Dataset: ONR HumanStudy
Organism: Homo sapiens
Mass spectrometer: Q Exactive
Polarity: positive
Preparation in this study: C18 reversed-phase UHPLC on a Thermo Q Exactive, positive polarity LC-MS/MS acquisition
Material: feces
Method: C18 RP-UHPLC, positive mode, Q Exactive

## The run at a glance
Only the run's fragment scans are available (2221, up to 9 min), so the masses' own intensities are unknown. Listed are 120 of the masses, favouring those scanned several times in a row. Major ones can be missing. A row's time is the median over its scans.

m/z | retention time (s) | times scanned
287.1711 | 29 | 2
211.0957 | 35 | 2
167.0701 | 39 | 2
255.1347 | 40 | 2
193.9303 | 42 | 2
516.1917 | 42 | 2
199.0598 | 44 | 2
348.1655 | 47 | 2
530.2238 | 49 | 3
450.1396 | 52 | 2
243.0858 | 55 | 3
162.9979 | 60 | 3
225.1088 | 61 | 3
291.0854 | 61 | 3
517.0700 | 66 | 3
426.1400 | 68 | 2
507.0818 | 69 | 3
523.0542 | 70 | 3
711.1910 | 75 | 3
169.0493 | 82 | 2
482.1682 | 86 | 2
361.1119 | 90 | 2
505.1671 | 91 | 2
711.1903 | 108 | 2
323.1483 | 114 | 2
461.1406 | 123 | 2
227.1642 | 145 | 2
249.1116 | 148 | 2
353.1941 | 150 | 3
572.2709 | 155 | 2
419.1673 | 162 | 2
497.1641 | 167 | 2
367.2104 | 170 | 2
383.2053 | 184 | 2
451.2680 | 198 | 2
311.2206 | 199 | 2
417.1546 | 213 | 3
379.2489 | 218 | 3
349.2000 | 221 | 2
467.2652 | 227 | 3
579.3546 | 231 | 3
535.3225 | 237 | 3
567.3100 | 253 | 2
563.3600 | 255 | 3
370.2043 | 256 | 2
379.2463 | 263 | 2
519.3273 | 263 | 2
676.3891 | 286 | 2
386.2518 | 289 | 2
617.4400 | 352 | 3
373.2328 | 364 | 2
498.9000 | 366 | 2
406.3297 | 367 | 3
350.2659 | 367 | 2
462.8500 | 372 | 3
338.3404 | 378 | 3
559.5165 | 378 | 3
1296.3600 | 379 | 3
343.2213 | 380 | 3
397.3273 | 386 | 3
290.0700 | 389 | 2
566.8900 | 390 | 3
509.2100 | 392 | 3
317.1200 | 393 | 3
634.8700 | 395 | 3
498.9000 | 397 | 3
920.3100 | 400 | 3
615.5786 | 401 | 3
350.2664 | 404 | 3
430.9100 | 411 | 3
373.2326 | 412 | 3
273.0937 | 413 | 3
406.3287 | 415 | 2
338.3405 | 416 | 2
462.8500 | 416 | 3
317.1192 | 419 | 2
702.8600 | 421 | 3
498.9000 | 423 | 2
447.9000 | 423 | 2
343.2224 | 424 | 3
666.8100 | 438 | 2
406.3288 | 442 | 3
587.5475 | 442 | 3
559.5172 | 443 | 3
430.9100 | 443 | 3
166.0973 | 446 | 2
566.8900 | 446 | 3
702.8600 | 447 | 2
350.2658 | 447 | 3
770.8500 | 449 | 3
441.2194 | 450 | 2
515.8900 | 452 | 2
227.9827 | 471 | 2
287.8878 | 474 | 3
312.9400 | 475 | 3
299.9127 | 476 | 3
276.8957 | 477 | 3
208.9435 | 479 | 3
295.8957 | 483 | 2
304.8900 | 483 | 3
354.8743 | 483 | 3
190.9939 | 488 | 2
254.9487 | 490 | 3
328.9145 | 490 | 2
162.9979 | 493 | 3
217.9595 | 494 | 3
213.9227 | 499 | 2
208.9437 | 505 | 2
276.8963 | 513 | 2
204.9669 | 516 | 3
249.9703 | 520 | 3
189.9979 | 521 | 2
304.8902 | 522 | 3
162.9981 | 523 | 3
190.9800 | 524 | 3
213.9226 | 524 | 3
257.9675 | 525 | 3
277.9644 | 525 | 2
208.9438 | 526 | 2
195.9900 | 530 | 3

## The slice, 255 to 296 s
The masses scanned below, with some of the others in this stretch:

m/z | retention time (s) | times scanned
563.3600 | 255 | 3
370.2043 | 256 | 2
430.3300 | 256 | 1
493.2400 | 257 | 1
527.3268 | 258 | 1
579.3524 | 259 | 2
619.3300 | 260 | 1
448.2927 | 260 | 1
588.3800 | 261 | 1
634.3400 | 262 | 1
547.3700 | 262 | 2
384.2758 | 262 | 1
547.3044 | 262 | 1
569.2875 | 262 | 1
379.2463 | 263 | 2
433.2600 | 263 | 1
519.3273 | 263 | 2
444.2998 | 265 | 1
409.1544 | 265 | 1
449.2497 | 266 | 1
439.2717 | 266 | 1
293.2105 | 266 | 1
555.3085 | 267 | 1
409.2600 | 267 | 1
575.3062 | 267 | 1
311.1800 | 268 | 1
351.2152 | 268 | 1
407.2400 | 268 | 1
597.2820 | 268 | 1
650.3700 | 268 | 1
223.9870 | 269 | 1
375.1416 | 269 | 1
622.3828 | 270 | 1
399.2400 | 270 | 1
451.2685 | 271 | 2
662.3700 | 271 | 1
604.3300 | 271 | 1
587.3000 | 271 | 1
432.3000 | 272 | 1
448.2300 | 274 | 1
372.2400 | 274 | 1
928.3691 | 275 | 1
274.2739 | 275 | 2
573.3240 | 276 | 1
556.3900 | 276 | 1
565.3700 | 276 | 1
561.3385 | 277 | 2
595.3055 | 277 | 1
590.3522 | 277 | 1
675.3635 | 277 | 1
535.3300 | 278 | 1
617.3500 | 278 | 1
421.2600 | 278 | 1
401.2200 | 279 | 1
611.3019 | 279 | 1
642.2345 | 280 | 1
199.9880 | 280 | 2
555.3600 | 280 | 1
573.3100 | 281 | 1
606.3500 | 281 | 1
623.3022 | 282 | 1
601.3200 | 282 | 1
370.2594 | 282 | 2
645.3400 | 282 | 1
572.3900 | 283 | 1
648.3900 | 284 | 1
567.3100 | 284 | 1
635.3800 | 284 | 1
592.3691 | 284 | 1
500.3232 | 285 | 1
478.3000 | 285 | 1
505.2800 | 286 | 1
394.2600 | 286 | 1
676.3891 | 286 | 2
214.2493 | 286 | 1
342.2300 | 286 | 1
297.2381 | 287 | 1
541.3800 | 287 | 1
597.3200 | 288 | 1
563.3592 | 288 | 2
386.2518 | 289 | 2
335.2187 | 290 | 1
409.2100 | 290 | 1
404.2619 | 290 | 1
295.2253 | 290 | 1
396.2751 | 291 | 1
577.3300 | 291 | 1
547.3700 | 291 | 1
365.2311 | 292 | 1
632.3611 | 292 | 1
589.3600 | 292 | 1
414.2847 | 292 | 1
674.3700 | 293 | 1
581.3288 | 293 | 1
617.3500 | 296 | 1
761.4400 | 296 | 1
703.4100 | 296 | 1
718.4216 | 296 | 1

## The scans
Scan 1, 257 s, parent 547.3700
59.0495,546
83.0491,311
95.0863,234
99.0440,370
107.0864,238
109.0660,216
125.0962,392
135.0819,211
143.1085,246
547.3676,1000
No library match. Formula: undetermined. Fragments with one fitting formula: 109.0660 C7H9O+, 107.0864 C8H11+, 95.0863 C7H11+, 59.0495 C3H7O+.

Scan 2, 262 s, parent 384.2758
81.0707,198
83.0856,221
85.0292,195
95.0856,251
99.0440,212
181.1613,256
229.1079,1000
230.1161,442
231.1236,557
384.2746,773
Tentative composition C21H38NO5+. This ion alone may not settle the call. (p = 0.78).
Assigned peaks:
- 384.2746: precursor
- 231.1236: C11H19O5+
- 229.1079: C11H17O5+
- 99.0440: C5H7O2+
- 95.0856: C7H11+
- 85.0292: C4H5O2+
- 83.0856: C6H11+
- 81.0707: C6H9+

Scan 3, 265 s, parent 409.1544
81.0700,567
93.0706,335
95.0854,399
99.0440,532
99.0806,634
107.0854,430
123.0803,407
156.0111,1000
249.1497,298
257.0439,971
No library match. Ranked ion formulas (unconfirmed): C18H25N4O5S+ 0.13. Fragments with one fitting formula: 107.0854 C8H11+, 95.0854 C7H11+, 93.0706 C7H9+, 81.0700 C6H9+.

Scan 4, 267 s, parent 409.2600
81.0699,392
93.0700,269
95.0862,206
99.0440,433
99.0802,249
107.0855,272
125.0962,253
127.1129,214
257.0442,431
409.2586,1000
Ion C21H38NaO6+, likely [M+Na]+ of C21H38O6; structure open. This ion alone may not settle the call. (p = 0.88).
Assigned peaks:
- 409.2586: precursor
- 127.1129: C8H15O+
- 125.0962: C8H13O+
- 107.0855: C8H11+
- 99.0802: C6H11O+
- 99.0440: C5H7O2+
- 95.0862: C7H11+
- 93.0700: C7H9+
- 81.0699: C6H9+

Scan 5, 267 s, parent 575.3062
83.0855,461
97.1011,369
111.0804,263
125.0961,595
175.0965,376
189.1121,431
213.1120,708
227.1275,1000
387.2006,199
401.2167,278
Tentative composition C28H47O12+.
Assigned peaks:
- 401.2167: C20H33O8+
- 387.2006: C19H31O8+
- 227.1275: C12H19O4+
- 213.1120: C11H17O4+
- 189.1121: C9H17O4+
- 175.0965: C8H15O4+
- 125.0961: C8H13O+
- 111.0804: C7H11O+
- 97.1011: C7H13+
- 83.0855: C6H11+

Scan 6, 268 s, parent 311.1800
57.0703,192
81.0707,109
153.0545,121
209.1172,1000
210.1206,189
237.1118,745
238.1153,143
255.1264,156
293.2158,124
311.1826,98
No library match. Formula: undetermined. Fragments with one fitting formula: 81.0707 C6H9+, 57.0703 C4H9+.

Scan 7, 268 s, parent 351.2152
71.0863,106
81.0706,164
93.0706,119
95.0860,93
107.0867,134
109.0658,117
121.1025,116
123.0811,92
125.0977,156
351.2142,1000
Tentative composition C20H31O5+. (p = 0.75).
Assigned peaks:
- 351.2142: precursor
- 123.0811: C8H11O+
- 121.1025: C9H13+
- 109.0658: C7H9O+
- 107.0867: C8H11+
- 95.0860: C7H11+
- 93.0706: C7H9+
- 81.0706: C6H9+
- 71.0863: C5H11+

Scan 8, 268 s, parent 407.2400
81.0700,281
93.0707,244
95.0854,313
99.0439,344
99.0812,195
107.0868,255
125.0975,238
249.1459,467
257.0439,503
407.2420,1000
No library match. Formula: undetermined. Fragments with one fitting formula: 125.0975 C8H13O+, 107.0868 C8H11+, 95.0854 C7H11+, 93.0707 C7H9+, 81.0700 C6H9+.

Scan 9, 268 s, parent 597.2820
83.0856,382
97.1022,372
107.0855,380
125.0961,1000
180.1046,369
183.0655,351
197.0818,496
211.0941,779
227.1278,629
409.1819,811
Tentative composition C28H46NaO12+.
Assigned peaks:
- 227.1278: C12H19O4+
- 211.0941: C9H16NaO4+
- 197.0818: C10H13O4+
- 183.0655: C9H11O4+
- 125.0961: C8H13O+
- 107.0855: C8H11+
- 97.1022: C7H13+
- 83.0856: C6H11+

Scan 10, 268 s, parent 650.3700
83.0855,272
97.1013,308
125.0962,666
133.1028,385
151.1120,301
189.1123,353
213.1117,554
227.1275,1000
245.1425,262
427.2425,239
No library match. Formula: undetermined. Fragments with one fitting formula: 97.1013 C7H13+, 83.0855 C6H11+.

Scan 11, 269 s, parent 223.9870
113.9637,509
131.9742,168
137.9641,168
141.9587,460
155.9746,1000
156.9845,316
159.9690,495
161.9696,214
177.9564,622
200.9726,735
Reads as inorganic or metal-containing ion. (p = 0.80)

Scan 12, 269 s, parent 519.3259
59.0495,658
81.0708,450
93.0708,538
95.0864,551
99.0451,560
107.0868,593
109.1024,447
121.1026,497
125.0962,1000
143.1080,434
Tentative composition C25H47N2O9+. This ion alone may not settle the call. (p = 0.51).
Assigned peaks:
- 143.1080: C8H15O2+
- 125.0962: C8H13O+
- 121.1026: C9H13+
- 109.1024: C8H13+
- 107.0868: C8H11+
- 99.0451: C5H7O2+
- 95.0864: C7H11+
- 93.0708: C7H9+
- 81.0708: C6H9+
- 59.0495: C3H7O+

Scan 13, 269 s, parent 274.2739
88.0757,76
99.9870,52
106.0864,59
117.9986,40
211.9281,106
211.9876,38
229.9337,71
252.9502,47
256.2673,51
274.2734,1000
Composition C16H36NO2+; not identified further.

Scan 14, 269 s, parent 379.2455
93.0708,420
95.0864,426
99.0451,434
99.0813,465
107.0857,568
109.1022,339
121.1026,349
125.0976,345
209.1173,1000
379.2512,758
Ion C22H35O5+, likely [M+H]+ of C22H34O5; structure open. (p = 0.81).
Assigned peaks:
- 379.2512: precursor
- 209.1173: C12H17O3+
- 121.1026: C9H13+
- 109.1022: C8H13+
- 107.0857: C8H11+
- 99.0813: C6H11O+
- 99.0451: C5H7O2+
- 95.0864: C7H11+
- 93.0708: C7H9+

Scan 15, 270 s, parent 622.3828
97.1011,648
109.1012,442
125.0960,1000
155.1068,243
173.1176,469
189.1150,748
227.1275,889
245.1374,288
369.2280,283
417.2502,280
Tentative composition C30H56NO12+. (p = 0.81).
Assigned peaks:
- 417.2502: C21H37O8+
- 369.2280: C20H33O6+
- 245.1374: C12H21O5+
- 227.1275: C12H19O4+
- 173.1176: C9H17O3+
- 155.1068: C9H15O2+
- 125.0960: C8H13O+
- 109.1012: C8H13+
- 97.1011: C7H13+

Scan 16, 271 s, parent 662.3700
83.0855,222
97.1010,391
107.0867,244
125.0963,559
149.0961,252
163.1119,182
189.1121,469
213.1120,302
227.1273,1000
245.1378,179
Tentative composition C32H56NO13+. This scan alone may not settle the call. (p = 0.75).
Assigned peaks:
- 245.1378: C12H21O5+
- 227.1273: C12H19O4+
- 213.1120: C11H17O4+
- 189.1121: C9H17O4+
- 163.1119: C11H15O+
- 149.0961: C10H13O+
- 125.0963: C8H13O+
- 107.0867: C8H11+
- 97.1010: C7H13+
- 83.0855: C6H11+

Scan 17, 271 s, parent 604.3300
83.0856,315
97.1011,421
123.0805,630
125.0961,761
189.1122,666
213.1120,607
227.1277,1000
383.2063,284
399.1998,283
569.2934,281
Tentative composition C29H50NO12+. This ion alone may not settle the call. (p = 0.71).
Assigned peaks:
- 569.2934: C29H45O11+
- 399.1998: C20H31O8+
- 383.2063: C20H31O7+
- 227.1277: C12H19O4+
- 213.1120: C11H17O4+
- 189.1122: C9H17O4+
- 125.0961: C8H13O+
- 123.0805: C8H11O+
- 97.1011: C7H13+
- 83.0856: C6H11+

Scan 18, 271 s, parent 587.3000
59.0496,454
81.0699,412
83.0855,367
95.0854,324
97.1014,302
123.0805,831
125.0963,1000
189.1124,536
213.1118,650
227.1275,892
Ion C29H47O12+, likely [M+H]+ of C29H46O12; structure open. (p = 0.76).
Assigned peaks:
- 227.1275: C12H19O4+
- 213.1118: C11H17O4+
- 189.1124: C9H17O4+
- 125.0963: C8H13O+
- 123.0805: C8H11O+
- 97.1014: C7H13+
- 95.0854: C7H11+
- 83.0855: C6H11+
- 81.0699: C6H9+
- 59.0496: C3H7O+

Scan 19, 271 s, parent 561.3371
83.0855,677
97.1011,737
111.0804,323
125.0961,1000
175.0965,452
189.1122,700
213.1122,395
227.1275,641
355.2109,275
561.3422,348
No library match. Ranked ion formulas (unconfirmed): C32H49O8+ 0.40; C27H49N2O10+ 0.21. Fragments with one fitting formula: 97.1011 C7H13+, 83.0855 C6H11+.

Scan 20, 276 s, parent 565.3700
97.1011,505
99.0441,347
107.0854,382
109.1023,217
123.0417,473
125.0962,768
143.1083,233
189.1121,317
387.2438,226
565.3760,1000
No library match. Formula: undetermined. Fragments with one fitting formula: 109.1023 C8H13+, 107.0854 C8H11+, 97.1011 C7H13+.

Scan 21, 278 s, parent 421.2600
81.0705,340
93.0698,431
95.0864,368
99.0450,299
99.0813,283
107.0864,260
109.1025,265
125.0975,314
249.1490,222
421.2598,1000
Tentative composition C24H37O6+. (p = 0.60).
Assigned peaks:
- 421.2598: precursor
- 249.1490: C15H21O3+
- 125.0975: C8H13O+
- 109.1025: C8H13+
- 107.0864: C8H11+
- 99.0813: C6H11O+
- 99.0450: C5H7O2+
- 95.0864: C7H11+
- 93.0698: C7H9+
- 81.0705: C6H9+

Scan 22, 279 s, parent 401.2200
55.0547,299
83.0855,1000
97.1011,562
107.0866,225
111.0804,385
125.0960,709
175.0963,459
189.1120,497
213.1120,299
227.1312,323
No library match. Formula: undetermined. Fragments with one fitting formula: 107.0866 C8H11+, 97.1011 C7H13+, 83.0855 C6H11+, 55.0547 C4H7+.

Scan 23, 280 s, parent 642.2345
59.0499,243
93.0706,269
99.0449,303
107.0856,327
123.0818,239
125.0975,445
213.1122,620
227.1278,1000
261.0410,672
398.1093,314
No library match. Ranked ion formulas (unconfirmed): C36H36NO10+ 0.11. Fragments with one fitting formula: 125.0975 C8H13O+, 123.0818 C8H11O+, 107.0856 C8H11+, 93.0706 C7H9+, 59.0499 C3H7O+.

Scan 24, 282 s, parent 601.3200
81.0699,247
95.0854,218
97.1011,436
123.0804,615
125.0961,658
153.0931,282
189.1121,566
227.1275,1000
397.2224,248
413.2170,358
Ion C30H49O12+, likely [M+H]+ of C30H48O12; structure open. (p = 0.93).
Assigned peaks:
- 413.2170: C21H33O8+
- 397.2224: C21H33O7+
- 227.1275: C12H19O4+
- 189.1121: C9H17O4+
- 125.0961: C8H13O+
- 123.0804: C8H11O+
- 97.1011: C7H13+
- 95.0854: C7H11+
- 81.0699: C6H9+

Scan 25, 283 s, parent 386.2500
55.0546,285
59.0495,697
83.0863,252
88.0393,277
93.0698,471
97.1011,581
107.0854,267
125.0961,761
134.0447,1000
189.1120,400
Tentative composition C20H36NO6+. This scan alone may not settle the call. (p = 0.78).
Assigned peaks:
- 189.1120: C9H17O4+
- 125.0961: C8H13O+
- 107.0854: C8H11+
- 97.1011: C7H13+
- 93.0698: C7H9+
- 83.0863: C6H11+
- 59.0495: C3H7O+
- 55.0546: C4H7+

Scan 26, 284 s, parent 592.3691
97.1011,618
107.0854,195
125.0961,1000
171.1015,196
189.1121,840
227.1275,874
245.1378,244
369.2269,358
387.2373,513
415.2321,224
Ion C29H54NO11+, likely [M+NH4]+ of C29H50O11; structure open. (p = 1.00).
Assigned peaks:
- 415.2321: C21H35O8+
- 387.2373: C20H35O7+
- 369.2269: C20H33O6+
- 245.1378: C12H21O5+
- 227.1275: C12H19O4+
- 189.1121: C9H17O4+
- 171.1015: C9H15O3+
- 125.0961: C8H13O+
- 107.0854: C8H11+
- 97.1011: C7H13+

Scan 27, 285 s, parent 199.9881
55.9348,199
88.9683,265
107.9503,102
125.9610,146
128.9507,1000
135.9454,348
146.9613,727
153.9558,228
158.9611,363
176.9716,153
Reads as inorganic or metal-containing ion. (p = 0.80)

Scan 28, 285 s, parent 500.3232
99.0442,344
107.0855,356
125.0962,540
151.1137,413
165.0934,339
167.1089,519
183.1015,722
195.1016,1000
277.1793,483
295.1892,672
Ion C26H46NO8+, likely [M+NH4]+ of C26H42O8; structure open. (p = 0.95).
Assigned peaks:
- 295.1892: C17H27O4+
- 277.1793: C17H25O3+
- 195.1016: C11H15O3+
- 183.1015: C10H15O3+
- 125.0962: C8H13O+
- 107.0855: C8H11+
- 99.0442: C5H7O2+

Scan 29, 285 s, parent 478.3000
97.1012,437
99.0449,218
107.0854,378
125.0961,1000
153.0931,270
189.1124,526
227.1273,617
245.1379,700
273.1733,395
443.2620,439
Composition C23H44NO9+; not identified further. (p = 0.99).
Assigned peaks:
- 443.2620: C23H39O8+
- 245.1379: C12H21O5+
- 227.1273: C12H19O4+
- 189.1124: C9H17O4+
- 125.0961: C8H13O+
- 107.0854: C8H11+
- 99.0449: C5H7O2+
- 97.1012: C7H13+

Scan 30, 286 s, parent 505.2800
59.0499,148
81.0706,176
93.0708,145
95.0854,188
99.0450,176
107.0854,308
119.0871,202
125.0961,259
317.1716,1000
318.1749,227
Appears at about the same time as scan 28, and the two masses fit one molecule, C26H42O8, as [M+NH4]+ there and [M+Na]+ here. So this ion is probably C26H42NaO8+.
Assigned peaks:
- 317.1716: C17H26NaO4+
- 125.0961: C8H13O+
- 107.0854: C8H11+
- 99.0450: C5H7O2+
- 95.0854: C7H11+
- 93.0708: C7H9+
- 81.0706: C6H9+
- 59.0499: C3H7O+

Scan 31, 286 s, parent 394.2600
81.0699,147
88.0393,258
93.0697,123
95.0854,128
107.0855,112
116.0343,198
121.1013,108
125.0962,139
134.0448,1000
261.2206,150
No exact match. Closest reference: FA 18:2 amide of aspartic acid ([M+H]+ 396.2744), shifted by -2.0157 (-H2). (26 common, 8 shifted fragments) So [M+H]+ of C22H35NO5. Reads as two fewer hydrogens (one more ring or double bond). The link is tentative.
Assigned peaks:
- 261.2206: C18H29O+
- 134.0448: C4H8NO4+
- 125.0962: C8H13O+
- 121.1013: C9H13+
- 116.0343: C4H6NO3+
- 107.0855: C8H11+
- 95.0854: C7H11+
- 93.0697: C7H9+
- 88.0393: C3H6NO2+
- 81.0699: C6H9+

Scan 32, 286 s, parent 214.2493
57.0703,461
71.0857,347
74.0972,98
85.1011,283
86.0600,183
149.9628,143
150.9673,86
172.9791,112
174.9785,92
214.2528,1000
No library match. Formula: undetermined.

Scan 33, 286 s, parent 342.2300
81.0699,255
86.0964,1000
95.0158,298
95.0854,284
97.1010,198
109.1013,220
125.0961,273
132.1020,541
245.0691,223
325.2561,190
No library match. Ranked ion formulas (unconfirmed): C18H32NO5+ 0.40. Fragments with one fitting formula: 109.1013 C8H13+, 97.1010 C7H13+, 95.0854 C7H11+, 86.0964 C5H12N+, 81.0699 C6H9+.

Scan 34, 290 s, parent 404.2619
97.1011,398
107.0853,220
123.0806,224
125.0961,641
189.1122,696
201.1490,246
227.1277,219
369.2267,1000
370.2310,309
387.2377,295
Ion C20H38NO7+, likely [M+NH4]+ of C20H34O7; structure open. (p = 0.95).
Assigned peaks:
- 387.2377: C20H35O7+
- 369.2267: C20H33O6+
- 227.1277: C12H19O4+
- 201.1490: C11H21O3+
- 189.1122: C9H17O4+
- 125.0961: C8H13O+
- 123.0806: C8H11O+
- 107.0853: C8H11+
- 97.1011: C7H13+

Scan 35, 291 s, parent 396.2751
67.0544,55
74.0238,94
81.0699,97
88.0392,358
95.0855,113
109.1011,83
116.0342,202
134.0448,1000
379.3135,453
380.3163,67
Ion C22H38NO5+, likely [M+H]+ of C22H37NO5; structure open. (p = 0.94). Likely class: Carboxylic acids and derivatives.
Assigned peaks:
- 134.0448: C4H8NO4+
- 116.0342: C4H6NO3+
- 109.1011: C8H13+
- 95.0855: C7H11+
- 88.0392: C3H6NO2+
- 81.0699: C6H9+
- 74.0238: C2H4NO2+
- 67.0544: C5H7+

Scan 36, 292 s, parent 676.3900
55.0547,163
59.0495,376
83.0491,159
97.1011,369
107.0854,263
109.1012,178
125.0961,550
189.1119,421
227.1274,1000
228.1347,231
Tentative composition C33H58NO13+. (p = 0.63).
Assigned peaks:
- 227.1274: C12H19O4+
- 189.1119: C9H17O4+
- 125.0961: C8H13O+
- 109.1012: C8H13+
- 107.0854: C8H11+
- 97.1011: C7H13+
- 83.0491: C5H7O+
- 59.0495: C3H7O+
- 55.0547: C4H7+

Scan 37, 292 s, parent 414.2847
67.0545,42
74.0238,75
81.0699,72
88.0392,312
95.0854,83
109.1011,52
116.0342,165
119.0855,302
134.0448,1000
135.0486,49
Ion C22H40NO6+, likely [M+H]+ of C22H39NO6; structure open. (p = 0.97).
Assigned peaks:
- 134.0448: C4H8NO4+
- 119.0855: C9H11+
- 116.0342: C4H6NO3+
- 109.1011: C8H13+
- 95.0854: C7H11+
- 88.0392: C3H6NO2+
- 81.0699: C6H9+
- 74.0238: C2H4NO2+
- 67.0545: C5H7+

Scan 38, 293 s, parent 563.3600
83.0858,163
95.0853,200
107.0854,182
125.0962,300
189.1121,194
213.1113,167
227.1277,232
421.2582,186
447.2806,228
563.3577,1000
Tentative composition C30H52NaO8+. This scan alone may not settle the call. (p = 0.64).
Assigned peaks:
- 563.3577: precursor
- 227.1277: C12H19O4+
- 189.1121: C9H17O4+
- 125.0962: C8H13O+
- 107.0854: C8H11+
- 95.0853: C7H11+
- 83.0858: C6H11+

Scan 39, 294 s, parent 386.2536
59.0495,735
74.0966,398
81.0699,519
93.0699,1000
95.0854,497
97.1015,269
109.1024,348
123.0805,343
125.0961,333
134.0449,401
Tentative composition C20H36NO6+. (p = 0.85).
Assigned peaks:
- 125.0961: C8H13O+
- 123.0805: C8H11O+
- 109.1024: C8H13+
- 97.1015: C7H13+
- 95.0854: C7H11+
- 93.0699: C7H9+
- 81.0699: C6H9+
- 59.0495: C3H7O+

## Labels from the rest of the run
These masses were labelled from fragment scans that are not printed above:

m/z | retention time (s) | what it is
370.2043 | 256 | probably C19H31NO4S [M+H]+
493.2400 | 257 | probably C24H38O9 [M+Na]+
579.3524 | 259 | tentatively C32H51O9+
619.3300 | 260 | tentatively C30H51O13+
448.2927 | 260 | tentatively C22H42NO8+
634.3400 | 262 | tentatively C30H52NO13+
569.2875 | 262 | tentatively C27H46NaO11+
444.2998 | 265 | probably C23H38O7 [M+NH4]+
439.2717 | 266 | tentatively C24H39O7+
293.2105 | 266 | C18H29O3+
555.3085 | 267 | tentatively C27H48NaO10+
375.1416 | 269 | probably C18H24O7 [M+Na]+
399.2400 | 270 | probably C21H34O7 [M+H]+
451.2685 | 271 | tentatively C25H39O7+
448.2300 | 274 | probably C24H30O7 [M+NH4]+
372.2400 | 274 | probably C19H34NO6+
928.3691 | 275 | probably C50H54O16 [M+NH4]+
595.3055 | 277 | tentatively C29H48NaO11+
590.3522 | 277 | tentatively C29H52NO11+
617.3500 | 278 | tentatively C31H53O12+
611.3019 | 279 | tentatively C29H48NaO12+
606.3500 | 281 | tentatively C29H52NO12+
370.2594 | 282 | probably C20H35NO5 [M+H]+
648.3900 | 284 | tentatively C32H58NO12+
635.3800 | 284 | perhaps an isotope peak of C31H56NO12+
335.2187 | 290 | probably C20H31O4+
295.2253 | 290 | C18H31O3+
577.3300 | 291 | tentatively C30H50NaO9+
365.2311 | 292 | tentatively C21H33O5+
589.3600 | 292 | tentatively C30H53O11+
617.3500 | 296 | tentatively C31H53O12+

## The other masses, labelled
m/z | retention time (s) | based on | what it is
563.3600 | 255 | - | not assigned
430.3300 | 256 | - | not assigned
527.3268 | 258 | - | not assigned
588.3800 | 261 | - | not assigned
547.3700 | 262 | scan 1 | not assigned
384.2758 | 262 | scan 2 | tentatively C21H38NO5+
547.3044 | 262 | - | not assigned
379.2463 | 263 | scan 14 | probably C22H34O5 [M+H]+
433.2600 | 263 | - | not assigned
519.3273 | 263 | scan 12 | tentatively C25H47N2O9+
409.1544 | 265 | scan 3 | not assigned
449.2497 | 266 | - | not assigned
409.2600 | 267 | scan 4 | probably C21H38O6 [M+Na]+
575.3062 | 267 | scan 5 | tentatively C28H47O12+
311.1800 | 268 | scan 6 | not assigned
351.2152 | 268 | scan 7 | tentatively C20H31O5+
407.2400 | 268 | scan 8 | not assigned
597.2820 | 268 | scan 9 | tentatively C28H46NaO12+
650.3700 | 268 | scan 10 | not assigned
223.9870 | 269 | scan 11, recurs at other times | probably an inorganic or metal-containing ion (perhaps background, or a peak's tail)
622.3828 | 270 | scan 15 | tentatively C30H56NO12+
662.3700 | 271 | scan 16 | tentatively C32H56NO13+
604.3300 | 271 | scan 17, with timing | probably [M+NH4]+ of the molecule that gives 587.3000 (C29H46O12)
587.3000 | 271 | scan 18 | probably C29H46O12 [M+H]+
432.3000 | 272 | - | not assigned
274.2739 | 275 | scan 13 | probably C16H36NO2+
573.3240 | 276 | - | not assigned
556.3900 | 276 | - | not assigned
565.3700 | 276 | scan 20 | not assigned
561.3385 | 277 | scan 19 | not assigned
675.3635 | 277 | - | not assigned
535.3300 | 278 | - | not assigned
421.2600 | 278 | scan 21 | tentatively C24H37O6+
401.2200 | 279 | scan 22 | not assigned
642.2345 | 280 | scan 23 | not assigned
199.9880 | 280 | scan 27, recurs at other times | probably an inorganic or metal-containing ion (perhaps background, or a peak's tail)
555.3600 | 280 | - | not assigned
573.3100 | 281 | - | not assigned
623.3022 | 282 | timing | probably [M+Na]+ of the molecule that gives 601.3200 (C30H48O12)
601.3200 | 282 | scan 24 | probably C30H48O12 [M+H]+
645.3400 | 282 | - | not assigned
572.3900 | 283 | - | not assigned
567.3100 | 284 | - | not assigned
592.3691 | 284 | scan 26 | probably C29H50O11 [M+NH4]+
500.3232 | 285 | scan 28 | probably C26H42O8 [M+NH4]+
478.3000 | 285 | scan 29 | C23H44NO9+
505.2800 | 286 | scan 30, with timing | probably [M+Na]+ of the molecule that gives 500.3232 (C26H42O8)
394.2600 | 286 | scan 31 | probably C22H35NO5 [M+H]+
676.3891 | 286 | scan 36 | tentatively C33H58NO13+
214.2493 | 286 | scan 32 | not assigned
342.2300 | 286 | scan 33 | not assigned
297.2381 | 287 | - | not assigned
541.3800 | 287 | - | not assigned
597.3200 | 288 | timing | probably [M+Na]+ of the molecule that gives 592.3691 (C29H50O11)
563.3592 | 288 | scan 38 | tentatively C30H52NaO8+
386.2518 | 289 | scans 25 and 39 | tentatively C20H36NO6+
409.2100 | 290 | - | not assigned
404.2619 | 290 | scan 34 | probably C20H34O7 [M+NH4]+
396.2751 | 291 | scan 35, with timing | probably [M+H-H2O]+ of the molecule that gives 414.2847 (C22H39NO6)
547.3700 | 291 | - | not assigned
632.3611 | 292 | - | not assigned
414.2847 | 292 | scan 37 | probably C22H39NO6 [M+H]+
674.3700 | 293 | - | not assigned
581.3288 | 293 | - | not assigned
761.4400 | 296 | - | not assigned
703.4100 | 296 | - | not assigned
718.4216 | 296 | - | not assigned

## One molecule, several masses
- At 271 s, 2 masses probably come from one molecule, C29H46O12: 587.3000 [M+H]+ and 604.3300 [M+NH4]+.
- At 282 s, 2 masses probably come from one molecule, C30H48O12: 601.3200 [M+H]+ and 623.3022 [M+Na]+.
- At 284 s, 2 masses probably come from one molecule, C29H50O11: 592.3691 [M+NH4]+ and 597.3200 [M+Na]+.
- At 285 s, 2 masses probably come from one molecule, C26H42O8: 500.3232 [M+NH4]+ and 505.2800 [M+Na]+.
- At 292 s, 2 masses probably come from one molecule, C22H39NO6: 414.2847 [M+H]+ and 396.2751 [M+H-H2O]+.